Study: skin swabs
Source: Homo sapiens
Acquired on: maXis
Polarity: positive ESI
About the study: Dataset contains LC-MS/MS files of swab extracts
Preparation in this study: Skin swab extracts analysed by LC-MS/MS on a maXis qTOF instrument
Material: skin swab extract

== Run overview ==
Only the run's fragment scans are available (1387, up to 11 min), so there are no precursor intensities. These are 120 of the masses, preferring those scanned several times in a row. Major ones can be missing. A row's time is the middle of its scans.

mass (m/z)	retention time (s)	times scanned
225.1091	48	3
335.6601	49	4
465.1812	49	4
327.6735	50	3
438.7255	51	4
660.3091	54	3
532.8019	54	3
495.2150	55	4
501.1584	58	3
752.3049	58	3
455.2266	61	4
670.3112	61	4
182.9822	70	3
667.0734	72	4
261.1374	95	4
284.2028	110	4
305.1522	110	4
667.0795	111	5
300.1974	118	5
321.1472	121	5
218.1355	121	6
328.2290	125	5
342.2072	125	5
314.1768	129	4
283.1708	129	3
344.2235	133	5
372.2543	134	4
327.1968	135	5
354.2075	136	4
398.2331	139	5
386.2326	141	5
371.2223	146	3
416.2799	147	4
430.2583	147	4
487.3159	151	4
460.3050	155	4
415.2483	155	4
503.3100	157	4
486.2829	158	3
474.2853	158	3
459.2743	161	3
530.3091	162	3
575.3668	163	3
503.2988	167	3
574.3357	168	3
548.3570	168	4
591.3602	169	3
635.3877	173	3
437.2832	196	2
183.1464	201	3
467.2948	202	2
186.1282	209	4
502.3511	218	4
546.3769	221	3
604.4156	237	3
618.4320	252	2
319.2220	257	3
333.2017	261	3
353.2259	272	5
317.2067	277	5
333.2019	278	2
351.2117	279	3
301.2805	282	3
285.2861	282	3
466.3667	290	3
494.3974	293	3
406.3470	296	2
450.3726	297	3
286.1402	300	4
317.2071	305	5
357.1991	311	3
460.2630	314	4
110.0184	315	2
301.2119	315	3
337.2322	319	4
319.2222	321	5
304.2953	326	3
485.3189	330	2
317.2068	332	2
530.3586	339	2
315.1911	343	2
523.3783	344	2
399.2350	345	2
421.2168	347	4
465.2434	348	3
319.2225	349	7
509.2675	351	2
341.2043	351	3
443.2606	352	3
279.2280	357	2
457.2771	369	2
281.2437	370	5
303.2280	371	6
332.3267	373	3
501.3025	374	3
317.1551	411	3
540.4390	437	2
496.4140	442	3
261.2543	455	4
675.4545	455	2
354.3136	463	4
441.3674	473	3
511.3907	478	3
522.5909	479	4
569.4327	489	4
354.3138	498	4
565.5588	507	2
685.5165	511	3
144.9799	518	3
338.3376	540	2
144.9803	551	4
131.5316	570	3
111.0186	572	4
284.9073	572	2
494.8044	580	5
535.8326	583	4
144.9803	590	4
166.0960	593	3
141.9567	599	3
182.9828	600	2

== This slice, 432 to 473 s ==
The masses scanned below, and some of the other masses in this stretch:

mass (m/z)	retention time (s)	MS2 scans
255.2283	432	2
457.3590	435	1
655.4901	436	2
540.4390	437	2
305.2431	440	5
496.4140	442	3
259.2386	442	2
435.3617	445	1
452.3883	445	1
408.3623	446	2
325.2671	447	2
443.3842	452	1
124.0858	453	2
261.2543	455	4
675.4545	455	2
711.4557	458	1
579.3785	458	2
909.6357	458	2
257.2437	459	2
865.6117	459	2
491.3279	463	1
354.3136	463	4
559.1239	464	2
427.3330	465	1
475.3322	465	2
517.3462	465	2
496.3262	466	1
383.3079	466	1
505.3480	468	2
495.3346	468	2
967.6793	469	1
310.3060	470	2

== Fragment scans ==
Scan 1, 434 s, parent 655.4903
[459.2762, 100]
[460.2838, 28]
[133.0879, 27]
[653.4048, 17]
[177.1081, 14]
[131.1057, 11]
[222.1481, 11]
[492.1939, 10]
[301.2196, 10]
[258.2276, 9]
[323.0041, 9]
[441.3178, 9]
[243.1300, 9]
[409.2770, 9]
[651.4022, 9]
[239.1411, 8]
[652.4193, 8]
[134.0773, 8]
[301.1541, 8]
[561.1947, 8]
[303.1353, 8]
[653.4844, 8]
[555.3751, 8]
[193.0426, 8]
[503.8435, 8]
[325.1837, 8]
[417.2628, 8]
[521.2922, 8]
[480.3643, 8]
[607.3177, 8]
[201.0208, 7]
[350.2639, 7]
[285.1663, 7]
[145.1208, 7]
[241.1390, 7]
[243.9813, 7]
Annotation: C34H71O11+; most likely C34H70O11 as [M+H]+. No structure assigned. A better scan would help confirm this.
Assigned peaks: 555.3751 C27H55O11+ | 459.2762 C20H43O11+ | 409.2770 C20H41O8+ | 325.1837 C14H29O8+ | 239.1411 C17H19O+ | 145.1208 C8H17O2+ | 131.1057 C7H15O2+
Possible structures for C34H70O11 [M+H]+ (probability): 34% CCCCCCCCCCCCCCOCCOCCOCCOCCOCCOCCOCCOCCOCCOCCO | 66% something else

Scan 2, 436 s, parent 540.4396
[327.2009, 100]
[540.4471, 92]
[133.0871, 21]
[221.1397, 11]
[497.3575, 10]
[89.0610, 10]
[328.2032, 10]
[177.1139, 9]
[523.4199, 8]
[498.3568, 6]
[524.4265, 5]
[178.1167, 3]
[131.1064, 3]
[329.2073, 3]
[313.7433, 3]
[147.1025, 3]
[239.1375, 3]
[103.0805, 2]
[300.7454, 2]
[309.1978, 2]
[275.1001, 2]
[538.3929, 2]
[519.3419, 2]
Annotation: Tentative composition C28H62NO8+. Another ion of the same compound would help confirm this.
Assigned peaks: 540.4471 precursor | 523.4199 C28H59O8+ (loss of NH3) | 327.2009 C14H31O8+

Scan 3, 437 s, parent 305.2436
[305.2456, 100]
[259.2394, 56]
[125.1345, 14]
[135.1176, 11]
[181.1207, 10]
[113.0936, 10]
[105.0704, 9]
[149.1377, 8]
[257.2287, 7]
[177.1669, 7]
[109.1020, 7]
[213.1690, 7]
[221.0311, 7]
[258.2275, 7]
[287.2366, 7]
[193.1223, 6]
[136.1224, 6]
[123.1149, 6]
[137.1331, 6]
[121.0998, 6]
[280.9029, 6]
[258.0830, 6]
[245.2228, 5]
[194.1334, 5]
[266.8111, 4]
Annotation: The ion is C20H33O2+. A better scan would help confirm this.
Assigned peaks: 305.2456 precursor | 287.2366 C20H31O+ (loss of H2O) | 259.2394 C19H31+ (loss of CH2O2) | 257.2287 C19H29+ (loss of CH4O2) | 193.1223 C12H17O2+ | 181.1207 C11H17O2+ | 137.1331 C10H17+ | 135.1176 C10H15+ | 123.1149 C9H15+ | 121.0998 C9H13+ | 109.1020 C8H13+ | 105.0704 C8H9+

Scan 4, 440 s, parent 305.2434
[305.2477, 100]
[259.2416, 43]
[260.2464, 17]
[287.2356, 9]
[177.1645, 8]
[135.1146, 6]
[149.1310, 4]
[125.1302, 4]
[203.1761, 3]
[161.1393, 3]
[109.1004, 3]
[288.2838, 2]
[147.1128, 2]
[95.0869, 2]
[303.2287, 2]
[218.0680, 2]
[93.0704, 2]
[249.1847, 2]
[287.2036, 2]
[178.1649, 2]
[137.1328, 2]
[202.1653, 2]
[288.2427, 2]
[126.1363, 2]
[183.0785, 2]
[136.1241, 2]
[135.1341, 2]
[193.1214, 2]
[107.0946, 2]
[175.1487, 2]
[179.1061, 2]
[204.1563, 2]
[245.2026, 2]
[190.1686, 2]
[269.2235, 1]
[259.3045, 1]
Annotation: Tentative composition C20H33O2+.
Assigned peaks: 305.2477 precursor | 287.2356 C20H31O+ (loss of H2O) | 259.2416 C19H31+ (loss of CH2O2) | 249.1847 C16H25O2+ (loss of C4H8) | 193.1214 C12H17O2+ | 177.1645 C13H21+ | 149.1310 C11H17+ | 137.1328 C10H17+ | 109.1004 C8H13+ | 95.0869 C7H11+ | 93.0704 C7H9+

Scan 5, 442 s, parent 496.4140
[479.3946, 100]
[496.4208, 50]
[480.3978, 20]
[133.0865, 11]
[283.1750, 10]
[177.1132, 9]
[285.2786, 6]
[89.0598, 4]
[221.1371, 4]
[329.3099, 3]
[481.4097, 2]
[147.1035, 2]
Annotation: Tentative composition C26H58NO7+. A better scan would help confirm this.
Assigned peaks: 496.4208 precursor | 479.3946 C26H55O7+ (loss of NH3) | 283.1750 C12H27O7+
Possible structures for C26H54O7 [M+NH4]+ (probability): 24% 3,6,9,12,15,18-Hexaoxadotriacontan-1-ol, CCCCCCCCCCCCCCOCCOCCOCCOCCOCCOCCO | 76% something else

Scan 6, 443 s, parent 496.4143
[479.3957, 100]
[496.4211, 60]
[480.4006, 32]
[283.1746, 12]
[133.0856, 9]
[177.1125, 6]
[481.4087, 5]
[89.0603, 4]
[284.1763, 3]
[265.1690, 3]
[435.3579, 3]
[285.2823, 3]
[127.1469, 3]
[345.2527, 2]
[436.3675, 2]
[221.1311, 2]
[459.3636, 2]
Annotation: Tentative composition C26H58NO7+. A better scan would help confirm this.
Assigned peaks: 496.4211 precursor | 479.3957 C26H55O7+ (loss of NH3) | 283.1746 C12H27O7+
Possible structures for C26H54O7 [M+NH4]+ (probability): 24% 3,6,9,12,15,18-Hexaoxadotriacontan-1-ol, CCCCCCCCCCCCCCOCCOCCOCCOCCOCCOCCO | 76% something else

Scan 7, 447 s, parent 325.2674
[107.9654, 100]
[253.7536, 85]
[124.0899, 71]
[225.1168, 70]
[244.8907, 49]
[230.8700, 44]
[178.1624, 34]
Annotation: The ion is C18H38NaO3+. Another ion of the same compound would help confirm this.

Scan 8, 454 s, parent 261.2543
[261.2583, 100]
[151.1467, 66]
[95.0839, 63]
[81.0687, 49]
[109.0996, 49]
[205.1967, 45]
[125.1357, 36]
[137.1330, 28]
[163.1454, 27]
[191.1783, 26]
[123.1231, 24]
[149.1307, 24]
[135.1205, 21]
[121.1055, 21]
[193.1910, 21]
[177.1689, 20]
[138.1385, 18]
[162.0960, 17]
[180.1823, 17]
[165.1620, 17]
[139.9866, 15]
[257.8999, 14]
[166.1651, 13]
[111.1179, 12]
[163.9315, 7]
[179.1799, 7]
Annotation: The ion is C19H33+. A better scan would help confirm this.
Assigned peaks: 261.2583 precursor | 205.1967 C15H25+ (loss of C4H8) | 191.1783 C14H23+ (loss of C5H10) | 179.1799 C13H23+ (loss of C6H10) | 165.1620 C12H21+ (loss of C7H12) | 151.1467 C11H19+ | 149.1307 C11H17+ | 137.1330 C10H17+ | 111.1179 C8H15+ | 109.0996 C8H13+ | 95.0839 C7H11+ | 81.0687 C6H9+

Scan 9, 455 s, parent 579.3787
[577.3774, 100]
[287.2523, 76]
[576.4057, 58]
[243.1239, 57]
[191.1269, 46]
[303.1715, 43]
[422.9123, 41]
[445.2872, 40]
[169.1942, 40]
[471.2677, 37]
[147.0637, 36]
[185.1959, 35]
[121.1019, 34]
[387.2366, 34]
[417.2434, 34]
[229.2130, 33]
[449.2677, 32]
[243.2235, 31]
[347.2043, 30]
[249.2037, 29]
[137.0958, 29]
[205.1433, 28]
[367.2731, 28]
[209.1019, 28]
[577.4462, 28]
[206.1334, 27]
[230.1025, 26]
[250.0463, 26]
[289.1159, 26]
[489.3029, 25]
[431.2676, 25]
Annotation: Small ions: 169.1942 C12H25+, 121.1019 C9H13+.

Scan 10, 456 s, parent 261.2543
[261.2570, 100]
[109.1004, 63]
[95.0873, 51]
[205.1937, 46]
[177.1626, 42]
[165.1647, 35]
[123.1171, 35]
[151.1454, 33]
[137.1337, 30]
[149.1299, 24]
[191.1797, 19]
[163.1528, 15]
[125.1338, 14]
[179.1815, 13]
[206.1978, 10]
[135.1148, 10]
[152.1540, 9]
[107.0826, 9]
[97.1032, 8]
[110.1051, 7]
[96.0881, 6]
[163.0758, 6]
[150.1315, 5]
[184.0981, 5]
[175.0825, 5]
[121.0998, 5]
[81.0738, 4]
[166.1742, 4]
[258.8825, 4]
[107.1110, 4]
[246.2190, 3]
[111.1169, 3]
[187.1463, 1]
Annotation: Tentative composition C19H33+.
Assigned peaks: 261.2570 precursor | 205.1937 C15H25+ (loss of C4H8) | 191.1797 C14H23+ (loss of C5H10) | 177.1626 C13H21+ (loss of C6H12) | 165.1647 C12H21+ (loss of C7H12) | 137.1337 C10H17+ | 135.1148 C10H15+ | 125.1338 C9H17+ | 123.1171 C9H15+ | 121.0998 C9H13+ | 111.1169 C8H15+ | 109.1004 C8H13+ | 95.0873 C7H11+

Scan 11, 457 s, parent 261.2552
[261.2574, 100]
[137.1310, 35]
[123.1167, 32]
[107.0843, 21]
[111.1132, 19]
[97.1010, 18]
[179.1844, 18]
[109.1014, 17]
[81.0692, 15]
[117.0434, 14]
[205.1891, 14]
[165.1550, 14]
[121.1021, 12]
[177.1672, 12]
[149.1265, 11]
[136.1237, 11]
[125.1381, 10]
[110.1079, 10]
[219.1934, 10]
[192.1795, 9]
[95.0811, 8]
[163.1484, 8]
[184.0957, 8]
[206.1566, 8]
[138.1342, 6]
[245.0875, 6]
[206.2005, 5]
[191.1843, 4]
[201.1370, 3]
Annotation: The ion is C19H33+. A better scan would help confirm this.
Assigned peaks: 261.2574 precursor | 163.1484 C12H19+ (loss of C7H14) | 137.1310 C10H17+ | 123.1167 C9H15+ | 121.1021 C9H13+ | 109.1014 C8H13+ | 107.0843 C8H11+ | 97.1010 C7H13+ | 81.0692 C6H9+

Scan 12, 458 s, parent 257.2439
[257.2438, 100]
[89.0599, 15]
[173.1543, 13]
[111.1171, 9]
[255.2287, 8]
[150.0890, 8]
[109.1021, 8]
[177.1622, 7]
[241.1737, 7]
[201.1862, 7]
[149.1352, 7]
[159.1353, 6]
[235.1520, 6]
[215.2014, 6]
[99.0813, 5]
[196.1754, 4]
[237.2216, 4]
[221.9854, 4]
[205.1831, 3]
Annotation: No confident match or formula.

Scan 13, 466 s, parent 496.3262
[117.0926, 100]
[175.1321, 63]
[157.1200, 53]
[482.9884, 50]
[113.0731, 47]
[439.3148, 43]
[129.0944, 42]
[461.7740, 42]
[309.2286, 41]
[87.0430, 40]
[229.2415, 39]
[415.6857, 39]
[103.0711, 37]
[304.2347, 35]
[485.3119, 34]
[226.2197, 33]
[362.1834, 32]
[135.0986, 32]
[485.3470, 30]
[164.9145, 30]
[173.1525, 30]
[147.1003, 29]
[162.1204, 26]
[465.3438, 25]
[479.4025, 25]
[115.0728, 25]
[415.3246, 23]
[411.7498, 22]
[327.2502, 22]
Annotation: Small ions: 117.0926 C6H13O2+, 87.0430 C4H7O2+.

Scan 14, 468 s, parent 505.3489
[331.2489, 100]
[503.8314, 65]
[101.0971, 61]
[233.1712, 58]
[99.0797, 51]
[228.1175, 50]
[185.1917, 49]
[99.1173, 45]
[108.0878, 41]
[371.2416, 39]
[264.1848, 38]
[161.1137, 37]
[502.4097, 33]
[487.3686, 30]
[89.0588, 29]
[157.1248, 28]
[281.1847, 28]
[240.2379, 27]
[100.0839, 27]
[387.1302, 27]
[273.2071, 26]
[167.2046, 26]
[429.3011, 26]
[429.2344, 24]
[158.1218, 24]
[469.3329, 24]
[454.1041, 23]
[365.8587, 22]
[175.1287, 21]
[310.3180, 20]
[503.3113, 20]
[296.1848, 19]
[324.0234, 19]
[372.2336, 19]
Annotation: Small ions: 99.1173 C7H15+, 89.0588 C4H9O2+. Possible markers: 89.0588 (polyethylene glycol unit).

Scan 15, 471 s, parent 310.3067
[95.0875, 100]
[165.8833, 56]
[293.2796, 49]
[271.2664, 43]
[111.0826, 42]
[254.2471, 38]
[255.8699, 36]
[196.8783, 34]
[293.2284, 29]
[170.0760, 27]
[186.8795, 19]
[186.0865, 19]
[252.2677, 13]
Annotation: Tentative composition C20H40NO+. A better scan would help confirm this.

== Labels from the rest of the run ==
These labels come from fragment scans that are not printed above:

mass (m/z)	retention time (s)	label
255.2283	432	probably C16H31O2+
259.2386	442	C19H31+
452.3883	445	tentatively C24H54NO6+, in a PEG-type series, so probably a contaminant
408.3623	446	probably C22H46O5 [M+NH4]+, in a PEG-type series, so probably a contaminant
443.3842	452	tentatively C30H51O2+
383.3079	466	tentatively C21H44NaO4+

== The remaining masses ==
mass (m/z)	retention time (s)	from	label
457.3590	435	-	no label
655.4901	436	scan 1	probably C34H70O11 [M+H]+
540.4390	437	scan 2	tentatively C28H62NO8+, in a PEG-type series, so probably a contaminant
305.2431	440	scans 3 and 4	probably C20H33O2+
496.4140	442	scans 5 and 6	tentatively C26H58NO7+, in a PEG-type series, so probably a contaminant
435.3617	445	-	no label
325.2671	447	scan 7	probably C18H38NaO3+
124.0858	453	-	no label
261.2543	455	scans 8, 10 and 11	probably C19H33+
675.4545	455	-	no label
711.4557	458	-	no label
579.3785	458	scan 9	no label
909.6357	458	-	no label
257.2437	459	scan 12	no label
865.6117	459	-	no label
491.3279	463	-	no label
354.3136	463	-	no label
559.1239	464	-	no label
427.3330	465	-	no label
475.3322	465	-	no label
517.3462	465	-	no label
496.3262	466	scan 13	no label
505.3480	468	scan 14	no label
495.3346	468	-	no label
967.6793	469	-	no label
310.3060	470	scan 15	tentatively C20H40NO+